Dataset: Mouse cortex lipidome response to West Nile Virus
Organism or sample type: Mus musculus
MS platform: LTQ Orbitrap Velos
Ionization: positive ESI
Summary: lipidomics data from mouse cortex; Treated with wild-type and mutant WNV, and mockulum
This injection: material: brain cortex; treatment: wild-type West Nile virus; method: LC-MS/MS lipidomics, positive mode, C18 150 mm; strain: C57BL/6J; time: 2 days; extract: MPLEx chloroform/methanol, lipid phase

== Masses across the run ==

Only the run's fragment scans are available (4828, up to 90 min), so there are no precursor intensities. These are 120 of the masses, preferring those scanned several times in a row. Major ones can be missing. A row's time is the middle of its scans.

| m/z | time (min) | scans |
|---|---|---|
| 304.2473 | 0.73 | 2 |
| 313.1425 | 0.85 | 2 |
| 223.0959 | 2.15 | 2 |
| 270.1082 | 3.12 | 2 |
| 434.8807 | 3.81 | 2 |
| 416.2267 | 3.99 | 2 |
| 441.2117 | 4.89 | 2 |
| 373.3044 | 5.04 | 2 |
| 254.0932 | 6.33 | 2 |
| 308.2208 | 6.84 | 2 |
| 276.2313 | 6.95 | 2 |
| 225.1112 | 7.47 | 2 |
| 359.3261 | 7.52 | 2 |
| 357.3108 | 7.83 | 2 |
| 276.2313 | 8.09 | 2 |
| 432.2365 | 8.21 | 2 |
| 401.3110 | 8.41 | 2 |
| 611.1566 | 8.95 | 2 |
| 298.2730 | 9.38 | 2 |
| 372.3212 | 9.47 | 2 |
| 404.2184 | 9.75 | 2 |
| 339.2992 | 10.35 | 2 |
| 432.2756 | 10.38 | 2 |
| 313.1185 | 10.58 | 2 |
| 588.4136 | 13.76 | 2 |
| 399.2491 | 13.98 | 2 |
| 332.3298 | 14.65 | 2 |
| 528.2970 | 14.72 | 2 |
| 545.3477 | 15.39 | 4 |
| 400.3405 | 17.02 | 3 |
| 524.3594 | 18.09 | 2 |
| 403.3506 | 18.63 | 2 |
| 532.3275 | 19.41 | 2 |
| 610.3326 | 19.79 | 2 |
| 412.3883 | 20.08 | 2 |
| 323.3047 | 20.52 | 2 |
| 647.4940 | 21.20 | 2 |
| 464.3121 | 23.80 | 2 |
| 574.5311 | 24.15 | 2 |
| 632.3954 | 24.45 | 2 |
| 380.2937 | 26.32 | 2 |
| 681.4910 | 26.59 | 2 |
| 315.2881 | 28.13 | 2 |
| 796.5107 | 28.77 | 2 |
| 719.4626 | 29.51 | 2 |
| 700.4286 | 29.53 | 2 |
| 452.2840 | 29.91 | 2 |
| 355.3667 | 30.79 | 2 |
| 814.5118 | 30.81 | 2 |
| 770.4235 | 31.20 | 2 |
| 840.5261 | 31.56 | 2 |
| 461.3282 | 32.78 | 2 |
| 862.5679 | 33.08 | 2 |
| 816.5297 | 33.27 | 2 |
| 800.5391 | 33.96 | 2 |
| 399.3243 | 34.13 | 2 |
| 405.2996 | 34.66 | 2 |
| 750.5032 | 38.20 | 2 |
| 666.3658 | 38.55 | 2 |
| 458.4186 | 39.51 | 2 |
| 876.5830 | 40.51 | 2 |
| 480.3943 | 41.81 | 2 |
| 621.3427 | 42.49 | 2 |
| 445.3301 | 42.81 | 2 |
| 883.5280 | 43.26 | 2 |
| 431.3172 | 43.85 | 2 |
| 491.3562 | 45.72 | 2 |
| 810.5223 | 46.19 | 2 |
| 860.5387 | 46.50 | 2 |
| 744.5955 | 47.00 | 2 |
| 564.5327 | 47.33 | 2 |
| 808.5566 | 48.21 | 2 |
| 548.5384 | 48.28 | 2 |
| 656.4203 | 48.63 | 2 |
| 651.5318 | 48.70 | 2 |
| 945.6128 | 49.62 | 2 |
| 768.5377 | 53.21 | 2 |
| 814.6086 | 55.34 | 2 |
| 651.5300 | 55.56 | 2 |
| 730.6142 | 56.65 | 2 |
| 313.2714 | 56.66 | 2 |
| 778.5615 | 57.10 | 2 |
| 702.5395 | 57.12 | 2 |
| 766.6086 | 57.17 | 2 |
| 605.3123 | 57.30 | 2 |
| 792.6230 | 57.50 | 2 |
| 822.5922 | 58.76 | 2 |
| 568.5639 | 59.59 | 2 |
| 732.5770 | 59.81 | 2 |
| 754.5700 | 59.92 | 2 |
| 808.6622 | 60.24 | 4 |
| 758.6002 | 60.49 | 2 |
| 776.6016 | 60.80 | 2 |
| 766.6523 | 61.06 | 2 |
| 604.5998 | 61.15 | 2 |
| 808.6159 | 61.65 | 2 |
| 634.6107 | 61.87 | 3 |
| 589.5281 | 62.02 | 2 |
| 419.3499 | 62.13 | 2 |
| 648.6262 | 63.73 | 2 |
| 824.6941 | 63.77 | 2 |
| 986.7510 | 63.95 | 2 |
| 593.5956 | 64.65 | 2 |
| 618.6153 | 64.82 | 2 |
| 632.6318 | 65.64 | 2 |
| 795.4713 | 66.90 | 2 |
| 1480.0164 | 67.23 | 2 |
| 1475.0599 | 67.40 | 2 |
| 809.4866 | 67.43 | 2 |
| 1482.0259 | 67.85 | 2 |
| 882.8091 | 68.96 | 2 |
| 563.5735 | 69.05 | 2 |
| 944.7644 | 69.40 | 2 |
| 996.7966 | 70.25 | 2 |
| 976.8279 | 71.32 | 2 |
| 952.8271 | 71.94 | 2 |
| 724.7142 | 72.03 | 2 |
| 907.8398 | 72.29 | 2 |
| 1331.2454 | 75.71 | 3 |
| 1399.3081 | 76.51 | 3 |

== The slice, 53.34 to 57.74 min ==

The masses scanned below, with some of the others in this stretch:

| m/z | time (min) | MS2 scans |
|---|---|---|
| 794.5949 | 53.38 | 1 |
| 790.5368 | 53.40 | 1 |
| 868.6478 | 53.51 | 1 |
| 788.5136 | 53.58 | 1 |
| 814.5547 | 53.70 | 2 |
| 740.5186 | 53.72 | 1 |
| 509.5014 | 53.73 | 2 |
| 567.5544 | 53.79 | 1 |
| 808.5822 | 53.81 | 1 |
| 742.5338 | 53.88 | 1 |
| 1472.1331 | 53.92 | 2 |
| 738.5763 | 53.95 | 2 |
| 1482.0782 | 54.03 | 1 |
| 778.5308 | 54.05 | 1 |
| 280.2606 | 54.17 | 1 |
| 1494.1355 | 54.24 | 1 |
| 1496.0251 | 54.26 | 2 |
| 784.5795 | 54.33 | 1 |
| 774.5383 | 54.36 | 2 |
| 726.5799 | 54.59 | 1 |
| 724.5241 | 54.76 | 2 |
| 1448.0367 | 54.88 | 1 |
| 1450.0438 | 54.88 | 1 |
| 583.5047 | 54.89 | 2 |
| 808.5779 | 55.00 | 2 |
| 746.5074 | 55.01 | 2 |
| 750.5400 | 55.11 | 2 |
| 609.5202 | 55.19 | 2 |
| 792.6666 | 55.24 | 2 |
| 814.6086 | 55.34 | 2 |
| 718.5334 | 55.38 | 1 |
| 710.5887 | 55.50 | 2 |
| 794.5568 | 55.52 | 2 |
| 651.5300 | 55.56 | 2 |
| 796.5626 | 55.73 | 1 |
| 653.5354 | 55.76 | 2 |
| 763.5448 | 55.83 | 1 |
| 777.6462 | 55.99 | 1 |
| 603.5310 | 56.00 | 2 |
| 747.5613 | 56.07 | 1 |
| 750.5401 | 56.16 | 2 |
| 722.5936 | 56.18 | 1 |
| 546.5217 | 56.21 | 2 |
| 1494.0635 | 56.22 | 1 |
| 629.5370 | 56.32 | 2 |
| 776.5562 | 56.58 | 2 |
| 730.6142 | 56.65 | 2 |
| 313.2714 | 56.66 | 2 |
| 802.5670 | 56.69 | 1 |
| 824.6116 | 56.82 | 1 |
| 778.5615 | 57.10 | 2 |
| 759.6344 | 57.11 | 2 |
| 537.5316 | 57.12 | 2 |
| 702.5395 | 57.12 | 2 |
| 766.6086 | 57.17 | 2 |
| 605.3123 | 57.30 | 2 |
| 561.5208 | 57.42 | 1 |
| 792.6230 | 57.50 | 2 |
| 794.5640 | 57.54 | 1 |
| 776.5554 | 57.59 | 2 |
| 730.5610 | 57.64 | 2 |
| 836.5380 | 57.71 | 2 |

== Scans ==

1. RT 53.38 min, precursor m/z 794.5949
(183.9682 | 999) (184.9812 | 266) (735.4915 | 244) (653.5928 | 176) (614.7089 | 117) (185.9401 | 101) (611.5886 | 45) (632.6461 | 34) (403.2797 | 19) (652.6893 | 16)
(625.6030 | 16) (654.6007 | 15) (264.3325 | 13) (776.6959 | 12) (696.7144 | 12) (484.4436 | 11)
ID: Tentative composition C46H83NO7P+. The selected precursor is its M+2 isotope peak.

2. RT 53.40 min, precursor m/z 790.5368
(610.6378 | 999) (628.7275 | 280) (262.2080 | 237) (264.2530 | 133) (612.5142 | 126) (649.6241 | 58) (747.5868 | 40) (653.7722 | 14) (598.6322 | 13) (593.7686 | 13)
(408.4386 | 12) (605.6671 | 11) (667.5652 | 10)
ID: Tentative composition C45H77NO8P+. A better scan would help confirm this. Some main peaks are unassigned, so the spectrum may be mixed.

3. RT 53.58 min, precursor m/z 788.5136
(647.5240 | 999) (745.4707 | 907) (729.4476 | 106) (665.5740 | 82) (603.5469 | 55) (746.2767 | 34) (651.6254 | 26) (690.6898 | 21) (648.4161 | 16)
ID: Tentative composition C43H76NNaO8P+. A better scan would help confirm this.

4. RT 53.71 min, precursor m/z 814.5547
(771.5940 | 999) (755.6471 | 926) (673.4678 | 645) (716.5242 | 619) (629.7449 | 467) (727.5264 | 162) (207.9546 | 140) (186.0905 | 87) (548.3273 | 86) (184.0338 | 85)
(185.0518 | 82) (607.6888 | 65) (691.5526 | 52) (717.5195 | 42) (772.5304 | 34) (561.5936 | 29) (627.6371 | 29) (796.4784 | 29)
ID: Tentative composition C44H81NO10P+. Some main peaks are unassigned, so the spectrum may be mixed.

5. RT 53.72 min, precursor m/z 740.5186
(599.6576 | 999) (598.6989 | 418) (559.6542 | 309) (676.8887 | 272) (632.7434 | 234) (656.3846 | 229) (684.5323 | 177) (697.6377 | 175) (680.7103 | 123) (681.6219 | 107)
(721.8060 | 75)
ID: Tentative composition C41H75NO8P+.

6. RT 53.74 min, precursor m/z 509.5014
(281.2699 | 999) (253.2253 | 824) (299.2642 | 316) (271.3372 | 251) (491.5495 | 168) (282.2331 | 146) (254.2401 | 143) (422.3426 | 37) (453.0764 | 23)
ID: Ion formula C32H65N2O2+; adduct and structure open. A better scan would help confirm this.

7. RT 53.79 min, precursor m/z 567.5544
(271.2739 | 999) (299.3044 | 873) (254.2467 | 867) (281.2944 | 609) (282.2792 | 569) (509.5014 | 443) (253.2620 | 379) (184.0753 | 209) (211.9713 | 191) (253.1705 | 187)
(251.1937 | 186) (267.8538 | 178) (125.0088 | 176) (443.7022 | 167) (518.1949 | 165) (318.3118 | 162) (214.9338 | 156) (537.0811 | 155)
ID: Candidate ion formulas, none certain: C34H71N4O2+ 0.26.

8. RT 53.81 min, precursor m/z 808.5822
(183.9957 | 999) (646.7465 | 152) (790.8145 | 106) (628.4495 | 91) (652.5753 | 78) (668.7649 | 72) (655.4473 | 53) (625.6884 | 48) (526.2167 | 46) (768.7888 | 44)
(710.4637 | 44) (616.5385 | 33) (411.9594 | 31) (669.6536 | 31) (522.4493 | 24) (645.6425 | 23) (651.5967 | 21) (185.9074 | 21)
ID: Tentative composition C46H83NO8P+.

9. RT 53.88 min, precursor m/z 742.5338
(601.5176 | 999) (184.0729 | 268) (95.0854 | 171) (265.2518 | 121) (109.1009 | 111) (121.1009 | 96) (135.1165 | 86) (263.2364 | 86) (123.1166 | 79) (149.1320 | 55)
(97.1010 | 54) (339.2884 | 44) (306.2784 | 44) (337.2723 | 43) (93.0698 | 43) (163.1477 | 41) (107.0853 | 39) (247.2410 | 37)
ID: Ion formula C41H77NO8P+; adduct and structure open. Estimated probability 1.00. Likely class: Glycerophospholipids.
Peak formulas, by exact mass: m/z 601.5176 C39H69O4+ (loss of C2H8NO4P); m/z 339.2884 C21H39O3+; m/z 337.2723 C21H37O3+; m/z 306.2784 C20H36NO+; m/z 265.2518 C18H33O+; m/z 263.2364 C18H31O+; m/z 184.0729 C5H15NO4P+; m/z 163.1477 C12H19+; m/z 149.1320 C11H17+; m/z 135.1165 C10H15+; m/z 123.1166 C9H15+; m/z 121.1009 C9H13+; m/z 109.1009 C8H13+; m/z 97.1010 C7H13+; m/z 95.0854 C7H11+; m/z 93.0698 C7H9+

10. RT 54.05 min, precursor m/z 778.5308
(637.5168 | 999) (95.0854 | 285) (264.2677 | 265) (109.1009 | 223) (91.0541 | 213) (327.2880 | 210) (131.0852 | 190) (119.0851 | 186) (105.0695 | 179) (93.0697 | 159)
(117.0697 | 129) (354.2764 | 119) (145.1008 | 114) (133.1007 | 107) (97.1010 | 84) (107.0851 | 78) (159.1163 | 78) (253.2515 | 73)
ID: Ion formula C44H77NO8P+; adduct and structure open. Estimated probability 0.97. Likely class: Glycerophospholipids.
Peak formulas, by exact mass: m/z 637.5168 C42H69O4+ (loss of C2H8NO4P); m/z 354.2764 C17H41NO4P+; m/z 327.2880 C20H39O3+; m/z 264.2677 C18H34N+; m/z 253.2515 C17H33O+; m/z 159.1163 C12H15+; m/z 145.1008 C11H13+; m/z 133.1007 C10H13+; m/z 131.0852 C10H11+; m/z 119.0851 C9H11+; m/z 117.0697 C9H9+; m/z 109.1009 C8H13+; m/z 107.0851 C8H11+; m/z 105.0695 C8H9+; m/z 97.1010 C7H13+; m/z 95.0854 C7H11+; m/z 93.0697 C7H9+; m/z 91.0541 C7H7+

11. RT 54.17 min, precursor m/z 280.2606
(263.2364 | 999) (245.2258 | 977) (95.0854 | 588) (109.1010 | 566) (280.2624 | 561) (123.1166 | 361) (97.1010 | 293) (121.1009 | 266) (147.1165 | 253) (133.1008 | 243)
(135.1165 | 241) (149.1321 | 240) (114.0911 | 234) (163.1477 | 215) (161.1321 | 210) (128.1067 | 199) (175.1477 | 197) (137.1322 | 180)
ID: Tentative composition C18H34NO+. Estimated probability 0.76.
Peak formulas, by exact mass: m/z 280.2624 C18H34NO+ (precursor); m/z 263.2364 C18H31O+ (loss of NH3); m/z 245.2258 C18H29+ (loss of H2O + NH3); m/z 163.1477 C12H19+ (loss of C6H15NO); m/z 149.1321 C11H17+ (loss of C7H17NO); m/z 147.1165 C11H15+; m/z 137.1322 C10H17+ (loss of C8H17NO); m/z 135.1165 C10H15+ (loss of C8H19NO); m/z 133.1008 C10H13+; m/z 128.1067 C7H14NO+ (loss of C11H20); m/z 123.1166 C9H15+ (loss of C9H19NO); m/z 121.1009 C9H13+ (loss of C9H21NO); m/z 114.0911 C6H12NO+ (loss of C12H22); m/z 109.1010 C8H13+ (loss of C10H21NO); m/z 97.1010 C7H13+ (loss of C11H21NO); m/z 95.0854 C7H11+ (loss of C11H23NO)

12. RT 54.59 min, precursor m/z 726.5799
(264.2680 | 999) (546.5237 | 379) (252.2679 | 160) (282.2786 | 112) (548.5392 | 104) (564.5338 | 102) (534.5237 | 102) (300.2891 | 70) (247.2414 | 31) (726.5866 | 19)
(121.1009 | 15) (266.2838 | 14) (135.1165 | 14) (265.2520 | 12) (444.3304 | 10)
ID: Ion C42H80NO8+, likely [M+H]+ of C42H79NO8; structure open. Estimated probability 0.98. Likely class: Sphingolipids.
Peak formulas, by exact mass: m/z 726.5866 C42H80NO8+ (precursor); m/z 564.5338 C36H70NO3+ (loss of C6H10O5); m/z 548.5392 C36H70NO2+ (loss of C6H10O6); m/z 546.5237 C36H68NO2+ (loss of C6H12O6); m/z 534.5237 C35H68NO2+ (loss of C7H12O6); m/z 300.2891 C18H38NO2+; m/z 282.2786 C18H36NO+; m/z 264.2680 C18H34N+; m/z 252.2679 C17H34N+

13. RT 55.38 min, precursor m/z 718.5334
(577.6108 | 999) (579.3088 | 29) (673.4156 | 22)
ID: Tentative composition C39H77NO8P+. Some main peaks are unassigned, so the spectrum may be mixed.

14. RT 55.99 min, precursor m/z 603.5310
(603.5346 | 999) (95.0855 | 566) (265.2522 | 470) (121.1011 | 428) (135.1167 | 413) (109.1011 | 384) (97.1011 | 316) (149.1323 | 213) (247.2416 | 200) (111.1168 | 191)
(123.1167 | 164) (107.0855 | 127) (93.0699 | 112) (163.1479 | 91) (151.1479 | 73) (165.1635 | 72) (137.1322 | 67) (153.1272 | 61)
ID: Ion formula C39H71O4+; adduct and structure open. Estimated probability 1.00. Likely class: Glycerolipids.
Peak formulas, by exact mass: m/z 603.5346 C39H71O4+ (precursor); m/z 265.2522 C18H33O+; m/z 247.2416 C18H31+; m/z 165.1635 C12H21+; m/z 163.1479 C12H19+; m/z 153.1272 C10H17O+; m/z 151.1479 C11H19+; m/z 149.1323 C11H17+; m/z 137.1322 C10H17+; m/z 135.1167 C10H15+; m/z 123.1167 C9H15+; m/z 121.1011 C9H13+; m/z 111.1168 C8H15+; m/z 109.1011 C8H13+; m/z 107.0855 C8H11+; m/z 97.1011 C7H13+; m/z 95.0855 C7H11+; m/z 93.0699 C7H9+

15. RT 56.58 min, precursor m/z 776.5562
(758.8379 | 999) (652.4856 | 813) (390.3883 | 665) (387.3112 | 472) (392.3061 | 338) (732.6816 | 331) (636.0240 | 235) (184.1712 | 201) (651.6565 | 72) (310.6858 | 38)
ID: Tentative composition C45H79NO7P+.

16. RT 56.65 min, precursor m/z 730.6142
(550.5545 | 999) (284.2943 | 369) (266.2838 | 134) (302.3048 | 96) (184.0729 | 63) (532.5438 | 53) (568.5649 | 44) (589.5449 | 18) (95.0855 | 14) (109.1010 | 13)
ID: Probably HexCer 36:0;O2, C42H83NO8, as [M+H]+. Estimated probability 0.79.
Peak formulas, by exact mass: m/z 568.5649 C36H74NO3+ (loss of C6H10O5); m/z 550.5545 C36H72NO2+ (loss of C6H12O6); m/z 532.5438 C36H70NO+ (loss of C6H14O7); m/z 302.3048 C18H40NO2+; m/z 284.2943 C18H38NO+; m/z 266.2838 C18H36N+

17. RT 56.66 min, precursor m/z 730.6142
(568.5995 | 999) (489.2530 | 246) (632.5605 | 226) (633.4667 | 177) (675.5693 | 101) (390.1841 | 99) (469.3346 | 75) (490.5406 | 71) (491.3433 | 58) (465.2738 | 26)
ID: Probably HexCer 36:0;O2, C42H83NO8, as [M+H]+. A better scan would help confirm this. Estimated probability 0.73.
Peak formulas, by exact mass: m/z 632.5605 C40H74NO4+; m/z 568.5995 C37H78NO2+ (loss of C5H6O6)

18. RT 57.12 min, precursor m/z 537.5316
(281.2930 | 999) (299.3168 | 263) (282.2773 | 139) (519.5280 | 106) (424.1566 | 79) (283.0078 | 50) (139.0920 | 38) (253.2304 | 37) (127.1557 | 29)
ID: Tentative composition C34H69N2O2+. A better scan would help confirm this.

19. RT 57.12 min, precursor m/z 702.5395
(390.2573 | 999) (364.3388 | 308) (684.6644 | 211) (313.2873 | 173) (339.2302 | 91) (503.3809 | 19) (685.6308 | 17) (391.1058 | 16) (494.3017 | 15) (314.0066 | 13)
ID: Tentative composition C39H77NO7P+. A better scan would help confirm this. Some main peaks are unassigned, so the spectrum may be mixed.

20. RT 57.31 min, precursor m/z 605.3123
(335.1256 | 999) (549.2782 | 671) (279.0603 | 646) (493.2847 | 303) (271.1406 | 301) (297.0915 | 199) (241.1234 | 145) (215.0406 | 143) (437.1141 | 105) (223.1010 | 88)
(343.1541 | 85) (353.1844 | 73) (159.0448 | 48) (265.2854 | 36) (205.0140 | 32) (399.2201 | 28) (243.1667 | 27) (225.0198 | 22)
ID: Ion formula C33H51O6P2+; adduct and structure open. A better scan would help confirm this.

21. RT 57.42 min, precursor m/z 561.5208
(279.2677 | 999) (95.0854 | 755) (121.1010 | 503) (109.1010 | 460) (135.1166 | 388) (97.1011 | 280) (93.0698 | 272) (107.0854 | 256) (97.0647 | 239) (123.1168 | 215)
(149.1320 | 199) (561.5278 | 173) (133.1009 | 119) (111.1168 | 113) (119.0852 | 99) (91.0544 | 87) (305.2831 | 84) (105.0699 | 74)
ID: Tentative composition C37H69O3+. Estimated probability 0.87.
Peak formulas, by exact mass: m/z 561.5278 C37H69O3+ (precursor); m/z 305.2831 C21H37O+; m/z 279.2677 C19H35O+; m/z 149.1320 C11H17+; m/z 135.1166 C10H15+; m/z 133.1009 C10H13+; m/z 123.1168 C9H15+; m/z 121.1010 C9H13+; m/z 119.0852 C9H11+; m/z 111.1168 C8H15+; m/z 109.1010 C8H13+; m/z 107.0854 C8H11+; m/z 105.0699 C8H9+; m/z 97.1011 C7H13+; m/z 97.0647 C6H9O+; m/z 95.0854 C7H11+; m/z 93.0698 C7H9+; m/z 91.0544 C7H7+

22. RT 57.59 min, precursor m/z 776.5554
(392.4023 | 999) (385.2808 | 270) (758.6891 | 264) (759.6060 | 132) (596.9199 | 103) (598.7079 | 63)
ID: Tentative composition C45H79NO7P+. Estimated probability 0.80. Likely class: Glycerophospholipids.

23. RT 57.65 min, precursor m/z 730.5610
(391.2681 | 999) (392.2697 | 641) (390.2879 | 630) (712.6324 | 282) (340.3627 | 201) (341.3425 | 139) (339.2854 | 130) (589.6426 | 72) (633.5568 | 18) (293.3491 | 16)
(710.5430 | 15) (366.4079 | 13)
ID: Tentative composition C41H79NO7P+. The selected precursor is its M+2 isotope peak.

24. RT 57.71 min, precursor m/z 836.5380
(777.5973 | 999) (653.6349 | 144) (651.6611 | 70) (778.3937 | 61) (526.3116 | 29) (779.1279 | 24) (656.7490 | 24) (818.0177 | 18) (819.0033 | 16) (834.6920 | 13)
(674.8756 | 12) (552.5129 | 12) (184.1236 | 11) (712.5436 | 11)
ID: Tentative composition C46H79NO10P+. A better scan would help confirm this. Some main peaks are unassigned, so the spectrum may be mixed.

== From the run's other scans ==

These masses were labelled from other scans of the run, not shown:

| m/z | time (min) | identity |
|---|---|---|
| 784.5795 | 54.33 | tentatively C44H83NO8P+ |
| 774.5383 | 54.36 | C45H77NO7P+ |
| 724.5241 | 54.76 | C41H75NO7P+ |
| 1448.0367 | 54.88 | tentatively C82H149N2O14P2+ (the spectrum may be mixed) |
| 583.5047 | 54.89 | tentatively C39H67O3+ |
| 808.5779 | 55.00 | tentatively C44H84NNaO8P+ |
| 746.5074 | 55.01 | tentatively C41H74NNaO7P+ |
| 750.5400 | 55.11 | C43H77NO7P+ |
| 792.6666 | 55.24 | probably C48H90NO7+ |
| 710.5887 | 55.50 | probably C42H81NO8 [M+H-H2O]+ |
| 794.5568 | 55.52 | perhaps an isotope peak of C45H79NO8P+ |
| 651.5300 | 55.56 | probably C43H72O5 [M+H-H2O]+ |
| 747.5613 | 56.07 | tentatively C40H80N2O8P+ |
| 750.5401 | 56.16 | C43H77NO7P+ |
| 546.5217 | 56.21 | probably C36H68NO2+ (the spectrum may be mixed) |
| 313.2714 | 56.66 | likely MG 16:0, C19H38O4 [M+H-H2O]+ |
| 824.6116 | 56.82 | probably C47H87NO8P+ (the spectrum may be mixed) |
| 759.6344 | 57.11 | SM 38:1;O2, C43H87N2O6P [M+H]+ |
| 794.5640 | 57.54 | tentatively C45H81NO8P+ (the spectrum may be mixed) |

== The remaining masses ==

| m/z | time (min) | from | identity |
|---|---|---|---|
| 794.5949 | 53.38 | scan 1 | perhaps an isotope peak of C46H83NO7P+ |
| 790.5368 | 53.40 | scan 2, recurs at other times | tentatively C45H77NO8P+ (the spectrum may be mixed) (perhaps background, or a peak's tail) |
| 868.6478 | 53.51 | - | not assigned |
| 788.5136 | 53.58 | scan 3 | tentatively C43H76NNaO8P+ |
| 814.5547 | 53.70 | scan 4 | tentatively C44H81NO10P+ (the spectrum may be mixed) |
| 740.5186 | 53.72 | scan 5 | tentatively C41H75NO8P+ |
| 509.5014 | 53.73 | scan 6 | probably C32H65N2O2+ |
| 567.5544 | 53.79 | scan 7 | not assigned |
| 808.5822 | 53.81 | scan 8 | tentatively C46H83NO8P+ |
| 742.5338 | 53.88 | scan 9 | C41H77NO8P+ |
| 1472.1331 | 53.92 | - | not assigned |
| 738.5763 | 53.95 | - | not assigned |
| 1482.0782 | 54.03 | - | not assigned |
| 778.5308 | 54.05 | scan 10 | C44H77NO8P+ |
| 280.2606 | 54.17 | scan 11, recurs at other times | tentatively C18H34NO+ (perhaps background, or a peak's tail) |
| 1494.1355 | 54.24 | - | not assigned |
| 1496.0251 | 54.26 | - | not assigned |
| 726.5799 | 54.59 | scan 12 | probably C42H79NO8 [M+H]+ |
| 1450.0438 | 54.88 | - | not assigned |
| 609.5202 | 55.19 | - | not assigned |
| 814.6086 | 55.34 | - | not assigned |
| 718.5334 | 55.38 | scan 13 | tentatively C39H77NO8P+ (the spectrum may be mixed) |
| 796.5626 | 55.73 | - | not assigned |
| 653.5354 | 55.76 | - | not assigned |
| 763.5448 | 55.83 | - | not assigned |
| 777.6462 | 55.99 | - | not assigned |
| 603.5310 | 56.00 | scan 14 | C39H71O4+ |
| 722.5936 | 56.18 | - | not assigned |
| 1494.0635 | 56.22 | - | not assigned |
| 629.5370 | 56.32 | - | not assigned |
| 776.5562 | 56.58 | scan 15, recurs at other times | tentatively C45H79NO7P+ (perhaps background, or a peak's tail) |
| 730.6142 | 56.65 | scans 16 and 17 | likely HexCer 36:0;O2, C42H83NO8 [M+H]+ |
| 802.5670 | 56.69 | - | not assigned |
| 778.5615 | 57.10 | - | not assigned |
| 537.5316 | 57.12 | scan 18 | tentatively C34H69N2O2+ |
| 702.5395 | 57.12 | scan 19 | tentatively C39H77NO7P+ (the spectrum may be mixed) |
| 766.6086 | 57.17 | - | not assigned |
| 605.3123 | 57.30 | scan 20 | probably C33H51O6P2+ |
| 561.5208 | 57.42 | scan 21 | tentatively C37H69O3+ |
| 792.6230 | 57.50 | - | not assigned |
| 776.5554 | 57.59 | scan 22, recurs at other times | tentatively C45H79NO7P+ (perhaps background, or a peak's tail) |
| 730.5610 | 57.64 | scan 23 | perhaps an isotope peak of C41H79NO7P+ |
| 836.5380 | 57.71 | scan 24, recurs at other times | tentatively C46H79NO10P+ (the spectrum may be mixed) (perhaps background, or a peak's tail) |